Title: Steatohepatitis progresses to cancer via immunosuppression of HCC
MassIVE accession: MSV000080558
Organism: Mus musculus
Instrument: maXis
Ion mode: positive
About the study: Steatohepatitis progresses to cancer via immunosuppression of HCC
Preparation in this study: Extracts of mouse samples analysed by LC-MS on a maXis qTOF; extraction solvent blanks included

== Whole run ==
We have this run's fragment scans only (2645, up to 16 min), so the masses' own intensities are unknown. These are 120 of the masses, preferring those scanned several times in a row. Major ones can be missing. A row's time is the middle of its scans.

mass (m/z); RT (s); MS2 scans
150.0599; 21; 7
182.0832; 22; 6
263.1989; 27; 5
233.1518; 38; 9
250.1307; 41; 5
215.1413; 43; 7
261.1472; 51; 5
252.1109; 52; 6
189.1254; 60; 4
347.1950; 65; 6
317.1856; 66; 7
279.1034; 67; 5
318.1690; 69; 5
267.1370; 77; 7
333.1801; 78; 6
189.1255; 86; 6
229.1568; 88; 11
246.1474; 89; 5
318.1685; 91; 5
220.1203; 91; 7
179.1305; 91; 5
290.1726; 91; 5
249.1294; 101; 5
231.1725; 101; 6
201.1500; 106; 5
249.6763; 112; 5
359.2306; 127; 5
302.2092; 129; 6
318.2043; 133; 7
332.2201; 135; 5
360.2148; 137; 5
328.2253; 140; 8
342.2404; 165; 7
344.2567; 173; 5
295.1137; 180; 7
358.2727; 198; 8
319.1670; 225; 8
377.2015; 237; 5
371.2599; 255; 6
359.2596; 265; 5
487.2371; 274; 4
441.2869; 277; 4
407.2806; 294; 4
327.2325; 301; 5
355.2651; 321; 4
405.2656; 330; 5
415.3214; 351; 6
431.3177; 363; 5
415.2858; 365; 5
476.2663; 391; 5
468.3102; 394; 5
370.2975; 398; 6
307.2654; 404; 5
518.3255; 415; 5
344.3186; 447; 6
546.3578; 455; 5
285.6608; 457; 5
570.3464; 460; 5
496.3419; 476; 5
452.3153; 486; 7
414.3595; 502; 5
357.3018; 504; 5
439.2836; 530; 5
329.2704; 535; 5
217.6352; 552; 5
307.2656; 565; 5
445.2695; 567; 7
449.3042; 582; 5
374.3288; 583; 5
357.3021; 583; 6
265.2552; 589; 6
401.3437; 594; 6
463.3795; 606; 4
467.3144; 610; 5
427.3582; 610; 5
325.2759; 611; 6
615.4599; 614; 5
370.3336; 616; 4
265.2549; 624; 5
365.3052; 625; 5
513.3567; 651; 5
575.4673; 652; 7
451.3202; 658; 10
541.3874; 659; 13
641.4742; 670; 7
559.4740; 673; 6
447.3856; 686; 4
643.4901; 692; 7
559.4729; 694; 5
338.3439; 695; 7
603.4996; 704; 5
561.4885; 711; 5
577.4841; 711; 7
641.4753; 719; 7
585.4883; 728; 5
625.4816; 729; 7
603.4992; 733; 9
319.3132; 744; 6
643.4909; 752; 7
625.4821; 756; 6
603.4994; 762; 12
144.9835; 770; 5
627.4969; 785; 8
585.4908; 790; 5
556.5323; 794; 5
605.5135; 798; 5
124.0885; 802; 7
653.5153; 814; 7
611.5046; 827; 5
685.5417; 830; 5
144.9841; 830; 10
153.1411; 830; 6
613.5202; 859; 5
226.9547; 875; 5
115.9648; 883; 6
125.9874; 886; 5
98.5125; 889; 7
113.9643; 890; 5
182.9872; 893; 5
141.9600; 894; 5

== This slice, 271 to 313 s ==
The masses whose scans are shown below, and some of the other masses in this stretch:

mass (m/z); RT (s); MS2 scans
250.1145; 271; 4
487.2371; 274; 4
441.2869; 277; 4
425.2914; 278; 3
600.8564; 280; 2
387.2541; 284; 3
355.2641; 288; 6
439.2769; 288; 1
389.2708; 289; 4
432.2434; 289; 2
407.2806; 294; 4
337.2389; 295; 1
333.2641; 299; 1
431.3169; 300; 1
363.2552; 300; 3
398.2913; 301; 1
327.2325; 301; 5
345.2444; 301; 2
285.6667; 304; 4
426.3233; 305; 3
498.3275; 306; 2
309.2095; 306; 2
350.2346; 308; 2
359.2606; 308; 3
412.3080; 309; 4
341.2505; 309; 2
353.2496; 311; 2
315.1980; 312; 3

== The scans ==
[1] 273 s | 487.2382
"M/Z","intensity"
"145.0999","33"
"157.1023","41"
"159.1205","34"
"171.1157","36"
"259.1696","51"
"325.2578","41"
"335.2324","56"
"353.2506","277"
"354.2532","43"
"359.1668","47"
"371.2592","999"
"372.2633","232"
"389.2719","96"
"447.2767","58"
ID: Best ion formula, uncertain: C24H39O8S+. A better scan would help confirm this.

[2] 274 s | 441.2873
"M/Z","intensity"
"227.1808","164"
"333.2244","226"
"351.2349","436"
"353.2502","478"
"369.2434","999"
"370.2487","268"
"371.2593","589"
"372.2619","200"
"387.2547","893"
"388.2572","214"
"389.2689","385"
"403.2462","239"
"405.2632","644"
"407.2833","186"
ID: C24H41O7+; most likely C24H40O7 as [M+H]+. No structure assigned.

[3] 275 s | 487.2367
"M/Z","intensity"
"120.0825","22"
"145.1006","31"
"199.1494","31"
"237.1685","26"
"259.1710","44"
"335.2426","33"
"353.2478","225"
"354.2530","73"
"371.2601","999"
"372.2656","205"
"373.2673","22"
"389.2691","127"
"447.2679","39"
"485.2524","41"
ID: C24H39O8S+; most likely C24H38O8S as [M+H]+. No structure assigned. (p = 0.77). Class: Steroids and steroid derivatives.
Chance of each structure for C24H38O8S [M+H]+:
0.32 CC(CCC(=O)O)C1CCC2C3C(OS(=O)(=O)O)CC4CC(=O)CCC4(C)C3CC(O)C12C
0.04 CC(CCC(=O)O)C1CCC2C3C(O)CC4CC(=O)CCC4(C)C3CC(OS(=O)(=O)O)C12C (in silico)
0.03 CC(CCC(=O)O)C1CCC2C3C(O)C=C4CC(OS(=O)(=O)O)CCC4(C)C3CC(O)C12C (in silico)
0.61 none of these
Peaks:
389.2691 = C24H37O4+
371.2601 = C21H39O3S+
259.1710 = C17H23O2+

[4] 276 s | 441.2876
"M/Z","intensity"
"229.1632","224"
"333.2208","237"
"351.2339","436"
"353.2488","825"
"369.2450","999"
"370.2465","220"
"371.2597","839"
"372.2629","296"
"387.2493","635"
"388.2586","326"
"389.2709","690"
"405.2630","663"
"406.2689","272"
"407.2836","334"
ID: Best ion formula, uncertain: C24H41O7+.

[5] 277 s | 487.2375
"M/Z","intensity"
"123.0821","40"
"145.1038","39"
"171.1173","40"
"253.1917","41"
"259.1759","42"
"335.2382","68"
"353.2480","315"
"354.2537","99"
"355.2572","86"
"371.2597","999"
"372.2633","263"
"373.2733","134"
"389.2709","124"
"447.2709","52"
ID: Best ion formula, uncertain: C24H39O8S+. A better scan would help confirm this.

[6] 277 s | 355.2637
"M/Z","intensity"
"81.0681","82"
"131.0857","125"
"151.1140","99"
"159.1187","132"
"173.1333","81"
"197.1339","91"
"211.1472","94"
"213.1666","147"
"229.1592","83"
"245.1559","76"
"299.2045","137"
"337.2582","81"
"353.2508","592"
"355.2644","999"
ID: Composition C24H35O2+; not identified further. A better scan would help confirm this.

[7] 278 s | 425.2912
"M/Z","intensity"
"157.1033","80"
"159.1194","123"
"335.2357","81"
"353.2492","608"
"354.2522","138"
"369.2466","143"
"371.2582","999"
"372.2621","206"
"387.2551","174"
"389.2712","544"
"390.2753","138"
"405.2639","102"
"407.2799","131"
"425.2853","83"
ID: Composition C24H41O6+; not identified further. (p = 1.00). Class: Steroids and steroid derivatives.
Peaks:
407.2799 = C24H39O5+
389.2712 = C24H37O4+
371.2582 = C24H35O3+
353.2492 = C24H33O2+
335.2357 = C24H31O+
159.1194 = C12H15+
157.1033 = C12H13+

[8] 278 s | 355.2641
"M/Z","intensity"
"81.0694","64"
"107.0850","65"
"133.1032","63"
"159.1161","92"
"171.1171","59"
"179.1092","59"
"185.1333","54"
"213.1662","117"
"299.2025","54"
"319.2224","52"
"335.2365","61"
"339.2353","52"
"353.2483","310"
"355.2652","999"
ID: Best ion formula, uncertain: C24H35O2+. (p = 0.86).
Chance of each structure:
0.08 Apocholic acid, CC(CCC(=O)O)C1CCC2=C3CCC4CC(O)CCC4(C)C3CC(O)C21C as [M+H-2H2O]+
0.05 CC(CCC(=O)O)C1CCC2C3=CC=C4CCCCC4(C)C3=CCC21C as [M+H]+
0.04 CC(CCC(=O)O)C1CCC2C3=CCC4=CCCCC4(C)C3=CCC21C as [M+H]+
0.83 none of these
Peaks:
355.2652 = precursor
339.2353 = C23H31O2+
299.2025 = C20H27O2+
213.1662 = C16H21+
185.1333 = C14H17+
179.1092 = C11H15O2+
171.1171 = C13H15+
133.1032 = C10H13+
107.0850 = C8H11+
81.0694 = C6H9+

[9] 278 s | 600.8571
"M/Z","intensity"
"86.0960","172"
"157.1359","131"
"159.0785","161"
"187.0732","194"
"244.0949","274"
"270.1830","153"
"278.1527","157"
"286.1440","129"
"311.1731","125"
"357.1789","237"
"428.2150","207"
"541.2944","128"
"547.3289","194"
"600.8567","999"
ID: Low-mass fragments fit 157.1359 C8H17N2O+, 86.0960 C5H12N+. Commonly read as 86.0960 (leucine or isoleucine immonium), though other structures fit. No confident formula. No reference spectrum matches.

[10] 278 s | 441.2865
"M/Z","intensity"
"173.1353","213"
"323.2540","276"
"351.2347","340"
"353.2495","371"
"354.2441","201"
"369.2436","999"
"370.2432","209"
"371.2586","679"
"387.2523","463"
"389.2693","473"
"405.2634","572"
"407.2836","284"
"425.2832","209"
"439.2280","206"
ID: Composition C24H41O7+; not identified further.

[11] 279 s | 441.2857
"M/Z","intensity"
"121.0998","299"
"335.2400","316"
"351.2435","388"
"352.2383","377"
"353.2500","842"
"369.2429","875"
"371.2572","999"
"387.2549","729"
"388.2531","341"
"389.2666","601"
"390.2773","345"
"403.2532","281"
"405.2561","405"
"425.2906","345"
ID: Neutral losses: 3 H2O to 387.2549. No confident formula. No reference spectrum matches.

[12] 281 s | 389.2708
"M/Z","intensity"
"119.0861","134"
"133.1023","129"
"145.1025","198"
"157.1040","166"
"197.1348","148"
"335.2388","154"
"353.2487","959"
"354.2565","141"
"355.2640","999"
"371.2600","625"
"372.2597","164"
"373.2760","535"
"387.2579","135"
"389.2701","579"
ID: Composition C24H37O4+; not identified further. (p = 1.00). Class: Steroids and steroid derivatives.
Peaks:
389.2701 = precursor
371.2600 = C24H35O3+
353.2487 = C24H33O2+
335.2388 = C24H31O+
197.1348 = C15H17+
145.1025 = C11H13+
133.1023 = C10H13+
119.0861 = C9H11+

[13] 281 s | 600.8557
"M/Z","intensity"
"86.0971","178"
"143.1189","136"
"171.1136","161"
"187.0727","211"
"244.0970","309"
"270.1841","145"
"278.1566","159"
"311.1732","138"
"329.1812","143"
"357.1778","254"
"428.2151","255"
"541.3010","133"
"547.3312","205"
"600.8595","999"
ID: Low-mass fragments fit 86.0971 C5H12N+. Commonly read as 86.0971 (leucine or isoleucine immonium), though other structures fit. No confident formula. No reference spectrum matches.

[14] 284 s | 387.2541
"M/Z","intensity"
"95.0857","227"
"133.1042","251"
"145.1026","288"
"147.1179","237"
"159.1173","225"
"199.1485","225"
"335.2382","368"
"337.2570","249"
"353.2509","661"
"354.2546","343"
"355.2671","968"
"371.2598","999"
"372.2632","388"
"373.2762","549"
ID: Best ion formula, uncertain: C24H35O4+.

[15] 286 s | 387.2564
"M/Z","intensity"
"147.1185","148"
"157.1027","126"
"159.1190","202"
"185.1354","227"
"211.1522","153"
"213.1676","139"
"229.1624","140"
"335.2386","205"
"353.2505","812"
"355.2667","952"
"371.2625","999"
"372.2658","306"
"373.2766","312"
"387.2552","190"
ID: Best ion formula, uncertain: C24H35O4+.

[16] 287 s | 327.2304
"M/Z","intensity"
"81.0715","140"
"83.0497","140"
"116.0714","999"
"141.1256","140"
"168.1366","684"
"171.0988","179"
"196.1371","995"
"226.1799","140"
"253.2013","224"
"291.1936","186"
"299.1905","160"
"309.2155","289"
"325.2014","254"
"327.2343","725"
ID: Low-mass fragments fit 116.0714 C5H10NO2+, 81.0715 C6H9+. No confident formula. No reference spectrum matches.

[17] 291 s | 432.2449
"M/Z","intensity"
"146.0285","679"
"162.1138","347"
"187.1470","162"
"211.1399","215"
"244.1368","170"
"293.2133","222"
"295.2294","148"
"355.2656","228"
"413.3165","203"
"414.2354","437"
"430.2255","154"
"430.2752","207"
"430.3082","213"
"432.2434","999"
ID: Neutral losses: H2O to 414.2354. No confident formula. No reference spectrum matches.

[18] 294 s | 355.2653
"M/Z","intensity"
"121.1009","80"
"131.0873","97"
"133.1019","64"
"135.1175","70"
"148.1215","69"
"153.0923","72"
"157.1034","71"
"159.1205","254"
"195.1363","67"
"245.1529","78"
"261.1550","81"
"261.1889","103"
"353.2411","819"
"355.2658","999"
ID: Best ion formula, uncertain: C24H35O2+.

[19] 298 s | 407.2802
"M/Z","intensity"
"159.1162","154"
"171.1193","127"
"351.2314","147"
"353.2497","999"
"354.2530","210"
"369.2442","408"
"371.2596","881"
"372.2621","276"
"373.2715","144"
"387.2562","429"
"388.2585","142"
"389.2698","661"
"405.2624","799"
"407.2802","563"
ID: [M+H]+ of C24H38O5; a weak lead is 3-Dehydrocholic acid, CC(CCC(=O)O)C1CCC2C3C(O)CC4CC(=O)CCC4(C)C3CC(O)C12C or something close to it. (p = 0.51). Class: Steroids and steroid derivatives.
Chance of each structure for C24H38O5 [M+H]+:
0.24 3-Dehydrocholic acid, CC(CCC(=O)O)C1CCC2C3C(O)CC4CC(=O)CCC4(C)C3CC(O)C12C
0.76 none of these
Peaks:
407.2802 = precursor
389.2698 = C24H37O4+
371.2596 = C24H35O3+
353.2497 = C24H33O2+
171.1193 = C13H15+
159.1162 = C12H15+

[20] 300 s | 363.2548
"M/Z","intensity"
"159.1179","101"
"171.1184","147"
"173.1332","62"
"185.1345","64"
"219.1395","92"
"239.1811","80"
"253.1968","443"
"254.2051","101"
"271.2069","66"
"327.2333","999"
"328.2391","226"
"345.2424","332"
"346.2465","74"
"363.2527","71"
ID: Composition C22H35O4+; not identified further. (p = 1.00). Class: Steroids and steroid derivatives.
Peaks:
363.2527 = precursor
345.2424 = C22H33O3+
327.2333 = C22H31O2+
271.2069 = C19H27O+
253.1968 = C19H25+
219.1395 = C14H19O2+
185.1345 = C14H17+
173.1332 = C13H17+
171.1184 = C13H15+
159.1179 = C12H15+

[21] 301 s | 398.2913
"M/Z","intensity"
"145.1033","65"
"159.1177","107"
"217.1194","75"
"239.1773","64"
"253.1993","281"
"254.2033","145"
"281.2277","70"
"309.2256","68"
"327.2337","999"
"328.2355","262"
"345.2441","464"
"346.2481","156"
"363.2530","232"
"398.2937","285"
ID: C22H40NO5+; most likely C22H36O5 as [M+NH4]+. No structure assigned. (p = 0.93). Class: Steroids and steroid derivatives.
Chance of each structure for C22H36O5 [M+NH4]+:
0.18 Bisnorcholic acid, CC(C(=O)O)C1CCC2C3C(O)CC4CC(O)CCC4(C)C3CC(O)C12C
0.05 Dinoravicholic acid, CC(C(=O)O)C1C(O)CC2C3C(O)CC4CC(O)CCC4(C)C3CCC21C
0.05 CC12CCC(O)CC1CC(O)C1C3CCC(CCCC(=O)O)C3C(O)CC12
0.03 Dinorhyocholic acid, CC(C(=O)O)C1CCC2C3C(O)C(O)C4CC(O)CCC4(C)C3CCC12C
0.03 CC(C(=O)O)C1CCC2C3CCC4CC(O)(O)CCC4(C)C3CC(O)C12C
0.66 none of these
Peaks:
398.2937 = precursor
363.2530 = C22H35O4+
345.2441 = C22H33O3+
327.2337 = C22H31O2+
309.2256 = C22H29O+
281.2277 = C21H29+
253.1993 = C19H25+
159.1177 = C12H15+
145.1033 = C11H13+

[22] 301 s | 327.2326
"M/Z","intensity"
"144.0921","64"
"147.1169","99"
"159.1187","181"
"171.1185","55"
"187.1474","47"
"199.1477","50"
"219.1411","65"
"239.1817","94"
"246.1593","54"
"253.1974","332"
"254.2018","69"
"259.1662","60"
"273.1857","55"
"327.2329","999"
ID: Best ion formula, uncertain: C22H31O2+. (p = 0.68).
Peaks:
327.2329 = precursor
273.1857 = C18H25O2+
253.1974 = C19H25+
239.1817 = C18H23+
219.1411 = C14H19O2+
199.1477 = C15H19+
187.1474 = C14H19+
171.1185 = C13H15+
159.1187 = C12H15+
147.1169 = C11H15+

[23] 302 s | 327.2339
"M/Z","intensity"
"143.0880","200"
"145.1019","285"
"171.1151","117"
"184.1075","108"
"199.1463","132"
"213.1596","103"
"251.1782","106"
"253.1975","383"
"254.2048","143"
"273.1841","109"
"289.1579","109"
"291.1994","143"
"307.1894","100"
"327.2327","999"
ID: Best ion formula, uncertain: C22H31O2+.

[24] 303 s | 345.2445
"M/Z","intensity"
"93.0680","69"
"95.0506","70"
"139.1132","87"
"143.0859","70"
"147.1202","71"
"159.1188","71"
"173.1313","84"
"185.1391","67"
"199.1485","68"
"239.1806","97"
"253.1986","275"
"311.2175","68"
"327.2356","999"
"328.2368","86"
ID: Comes out with scan 21, and the two masses fit one molecule, C22H36O5, as [M+NH4]+ there and [M+H-2H2O]+ here. The ion is then C22H33O3+.
Chance of each structure for C22H36O5 [M+H-2H2O]+:
0.08 Bisnorcholic acid, CC(C(=O)O)C1CCC2C3C(O)CC4CC(O)CCC4(C)C3CC(O)C12C
0.07 Dinoravicholic acid, CC(C(=O)O)C1C(O)CC2C3C(O)CC4CC(O)CCC4(C)C3CCC21C
0.85 none of these
Peaks:
327.2356 = C22H31O2+
253.1986 = C19H25+
239.1806 = C18H23+
199.1485 = C15H19+
159.1188 = C12H15+
143.0859 = C11H11+
139.1132 = C9H15O+
95.0506 = C6H7O+

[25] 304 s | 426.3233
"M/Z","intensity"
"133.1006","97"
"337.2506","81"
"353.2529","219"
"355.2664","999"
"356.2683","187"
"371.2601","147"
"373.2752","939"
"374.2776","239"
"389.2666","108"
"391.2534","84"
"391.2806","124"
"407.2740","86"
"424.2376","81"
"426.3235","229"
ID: Likely cholic acid, CC(CCC(=O)O)C1CCC2C3C(O)CC4CC(O)CCC4(C)C3CC(O)C12C or a close isomer (C24H40O5, [M+NH4]+). (p = 0.77). Class: Steroids and steroid derivatives.
Chance of each structure for C24H40O5 [M+NH4]+:
0.14 cholic acid, CC(CCC(=O)O)C1CCC2C3C(O)CC4CC(O)CCC4(C)C3CC(O)C12C
0.06 Muricholic acid, CC(CCC(=O)O)C1CCC2C3C(O)C(O)C4CC(O)CCC4(C)C3CCC12C
0.04 1,3,12-Trihydroxycholan-24-oic acid, CC(CCC(=O)O)C1CCC2C3CCC4CC(O)CC(O)C4(C)C3CC(O)C12C
0.76 none of these
Peaks:
426.3235 = precursor
373.2752 = C24H37O3+
355.2664 = C24H35O2+
133.1006 = C10H13+

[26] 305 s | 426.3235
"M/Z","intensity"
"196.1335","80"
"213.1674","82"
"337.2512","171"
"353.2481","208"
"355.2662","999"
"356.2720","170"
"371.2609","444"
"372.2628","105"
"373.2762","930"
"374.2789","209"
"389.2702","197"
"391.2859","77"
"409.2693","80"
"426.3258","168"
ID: Likely cholic acid, CC(CCC(=O)O)C1CCC2C3C(O)CC4CC(O)CCC4(C)C3CC(O)C12C or a close isomer (C24H40O5, [M+NH4]+). (p = 0.77). Class: Steroids and steroid derivatives.
Chance of each structure for C24H40O5 [M+NH4]+:
0.14 cholic acid, CC(CCC(=O)O)C1CCC2C3C(O)CC4CC(O)CCC4(C)C3CC(O)C12C
0.06 Muricholic acid, CC(CCC(=O)O)C1CCC2C3C(O)C(O)C4CC(O)CCC4(C)C3CCC12C
0.04 1,3,12-Trihydroxycholan-24-oic acid, CC(CCC(=O)O)C1CCC2C3CCC4CC(O)CC(O)C4(C)C3CC(O)C12C
0.76 none of these
Peaks:
426.3258 = precursor
391.2859 = C24H39O4+
373.2762 = C24H37O3+
355.2662 = C24H35O2+
213.1674 = C16H21+
196.1335 = C11H18NO2+

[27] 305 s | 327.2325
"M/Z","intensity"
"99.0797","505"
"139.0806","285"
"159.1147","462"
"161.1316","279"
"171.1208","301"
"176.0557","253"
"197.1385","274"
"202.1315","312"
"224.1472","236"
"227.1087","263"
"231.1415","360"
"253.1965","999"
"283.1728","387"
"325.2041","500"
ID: Best ion formula, uncertain: C22H31O2+. A better scan would help confirm this.

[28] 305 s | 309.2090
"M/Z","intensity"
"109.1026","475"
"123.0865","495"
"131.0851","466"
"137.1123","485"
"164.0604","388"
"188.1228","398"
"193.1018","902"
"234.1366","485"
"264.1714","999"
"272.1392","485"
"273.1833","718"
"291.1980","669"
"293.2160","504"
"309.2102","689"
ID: Best ion formula, uncertain: C18H29O4+. The call may need more than this one scan. Some main peaks are unassigned, so the spectrum may be mixed.

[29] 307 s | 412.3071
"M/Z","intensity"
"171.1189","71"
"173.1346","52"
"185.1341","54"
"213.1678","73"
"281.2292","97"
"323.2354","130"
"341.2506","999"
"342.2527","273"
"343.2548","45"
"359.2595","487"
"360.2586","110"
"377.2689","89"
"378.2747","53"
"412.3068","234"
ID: Tentatively Norcholic acid, CC(CC(=O)O)C1CCC2C3C(O)CC4CC(O)CCC4(C)C3CC(O)C12C (C23H38O5, [M+NH4]+). (p = 0.59). Class: Steroids and steroid derivatives.
Chance of each structure for C23H38O5 [M+NH4]+:
0.59 Norcholic acid, CC(CC(=O)O)C1CCC2C3C(O)CC4CC(O)CCC4(C)C3CC(O)C12C
0.06 CC(CCC(=O)O)C1CCC2C1C(O)CC1C2C(O)CC2CC(O)CCC21C
0.05 Noravicholic acid, CC(CC(=O)O)C1C(O)CC2C3C(O)CC4CC(O)CCC4(C)C3CCC21C
0.30 none of these
Peaks:
412.3068 = precursor
377.2689 = C23H37O4+
360.2586 = C22H34NO3+
359.2595 = C23H35O3+
341.2506 = C23H33O2+
281.2292 = C21H29+
185.1341 = C14H17+
173.1346 = C13H17+
171.1189 = C13H15+

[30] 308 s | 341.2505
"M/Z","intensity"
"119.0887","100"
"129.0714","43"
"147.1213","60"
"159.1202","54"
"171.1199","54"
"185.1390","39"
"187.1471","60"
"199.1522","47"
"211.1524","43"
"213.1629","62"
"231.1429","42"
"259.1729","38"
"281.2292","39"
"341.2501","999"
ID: Best ion formula, uncertain: C23H33O2+. May be an in-source fragment.

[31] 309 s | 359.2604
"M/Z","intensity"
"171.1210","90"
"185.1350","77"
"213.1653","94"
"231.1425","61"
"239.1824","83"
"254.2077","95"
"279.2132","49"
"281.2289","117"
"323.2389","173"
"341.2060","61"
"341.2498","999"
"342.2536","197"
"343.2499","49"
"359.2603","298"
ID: Elutes with scan 29, and together they fit one molecule, C23H38O5, as [M+NH4]+ there and [M+H-2H2O]+ here. The ion is then C23H35O3+.
Peaks:
359.2603 = precursor
341.2498 = C23H33O2+
323.2389 = C23H31O+
281.2289 = C21H29+
279.2132 = C21H27+
239.1824 = C18H23+
213.1653 = C16H21+
185.1350 = C14H17+

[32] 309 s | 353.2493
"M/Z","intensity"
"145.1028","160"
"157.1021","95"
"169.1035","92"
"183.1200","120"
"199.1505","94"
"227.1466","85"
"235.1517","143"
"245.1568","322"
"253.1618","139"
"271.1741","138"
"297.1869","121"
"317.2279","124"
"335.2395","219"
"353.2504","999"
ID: Composition C24H33O2+; not identified further. (p = 1.00). Class: Steroids and steroid derivatives.
Peaks:
353.2504 = precursor
335.2395 = C24H31O+
317.2279 = C24H29+
297.1869 = C20H25O2+
253.1618 = C18H21O+
245.1568 = C16H21O2+
235.1517 = C18H19+
227.1466 = C16H19O+
199.1505 = C15H19+
183.1200 = C14H15+
169.1035 = C13H13+
157.1021 = C12H13+
145.1028 = C11H13+

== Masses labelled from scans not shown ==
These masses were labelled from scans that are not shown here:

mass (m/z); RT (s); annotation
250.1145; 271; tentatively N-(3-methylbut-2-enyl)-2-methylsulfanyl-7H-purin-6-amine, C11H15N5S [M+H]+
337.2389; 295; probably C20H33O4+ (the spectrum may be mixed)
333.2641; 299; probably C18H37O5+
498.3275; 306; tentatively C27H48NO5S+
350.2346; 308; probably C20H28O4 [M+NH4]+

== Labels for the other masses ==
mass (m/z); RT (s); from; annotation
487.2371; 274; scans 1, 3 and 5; probably C24H38O8S [M+H]+
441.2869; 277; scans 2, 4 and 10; probably C24H40O7 [M+H]+
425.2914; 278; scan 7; C24H41O6+
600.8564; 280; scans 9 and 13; not assigned
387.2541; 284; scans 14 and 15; tentatively C24H35O4+
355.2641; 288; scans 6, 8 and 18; probably C24H35O2+
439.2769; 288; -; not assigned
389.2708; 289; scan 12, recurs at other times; C24H37O4+ (perhaps background, or a peak's tail)
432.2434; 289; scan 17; not assigned
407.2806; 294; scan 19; tentatively 3-Dehydrocholic acid or an isomer, C24H38O5 [M+H]+
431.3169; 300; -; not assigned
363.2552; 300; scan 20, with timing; probably [M+H-H2O]+ of the molecule that gives 398.2913 (C22H36O5)
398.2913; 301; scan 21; probably C22H36O5 [M+NH4]+
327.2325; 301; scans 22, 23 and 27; tentatively C22H31O2+
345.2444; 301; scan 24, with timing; probably [M+H-2H2O]+ of the molecule that gives 398.2913 (C22H36O5)
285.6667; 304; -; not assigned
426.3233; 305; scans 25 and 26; likely cholic acid or an isomer, C24H40O5 [M+NH4]+
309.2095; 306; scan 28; tentatively C18H29O4+ (the spectrum may be mixed)
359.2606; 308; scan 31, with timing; probably [M+H-2H2O]+ of the molecule that gives 412.3080 (tentatively Norcholic acid)
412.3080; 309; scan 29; tentatively Norcholic acid, C23H38O5 [M+NH4]+
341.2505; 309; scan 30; tentatively C23H33O2+
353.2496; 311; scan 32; C24H33O2+
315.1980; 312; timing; probably [M+H-H2O]+ of the molecule that gives 350.2346 (C20H28O4)

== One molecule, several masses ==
- At 301 s, 3 masses probably come from one molecule, C22H36O5: 398.2913 [M+NH4]+, 363.2552 [M+H-H2O]+ and 345.2444 [M+H-2H2O]+.
- At 308 s, 2 masses probably come from one molecule, C20H28O4: 350.2346 [M+NH4]+ and 315.1980 [M+H-H2O]+.
- At 309 s, 2 masses probably come from one molecule, tentatively Norcholic acid (C23H38O5): 412.3080 [M+NH4]+ and 359.2606 [M+H-2H2O]+.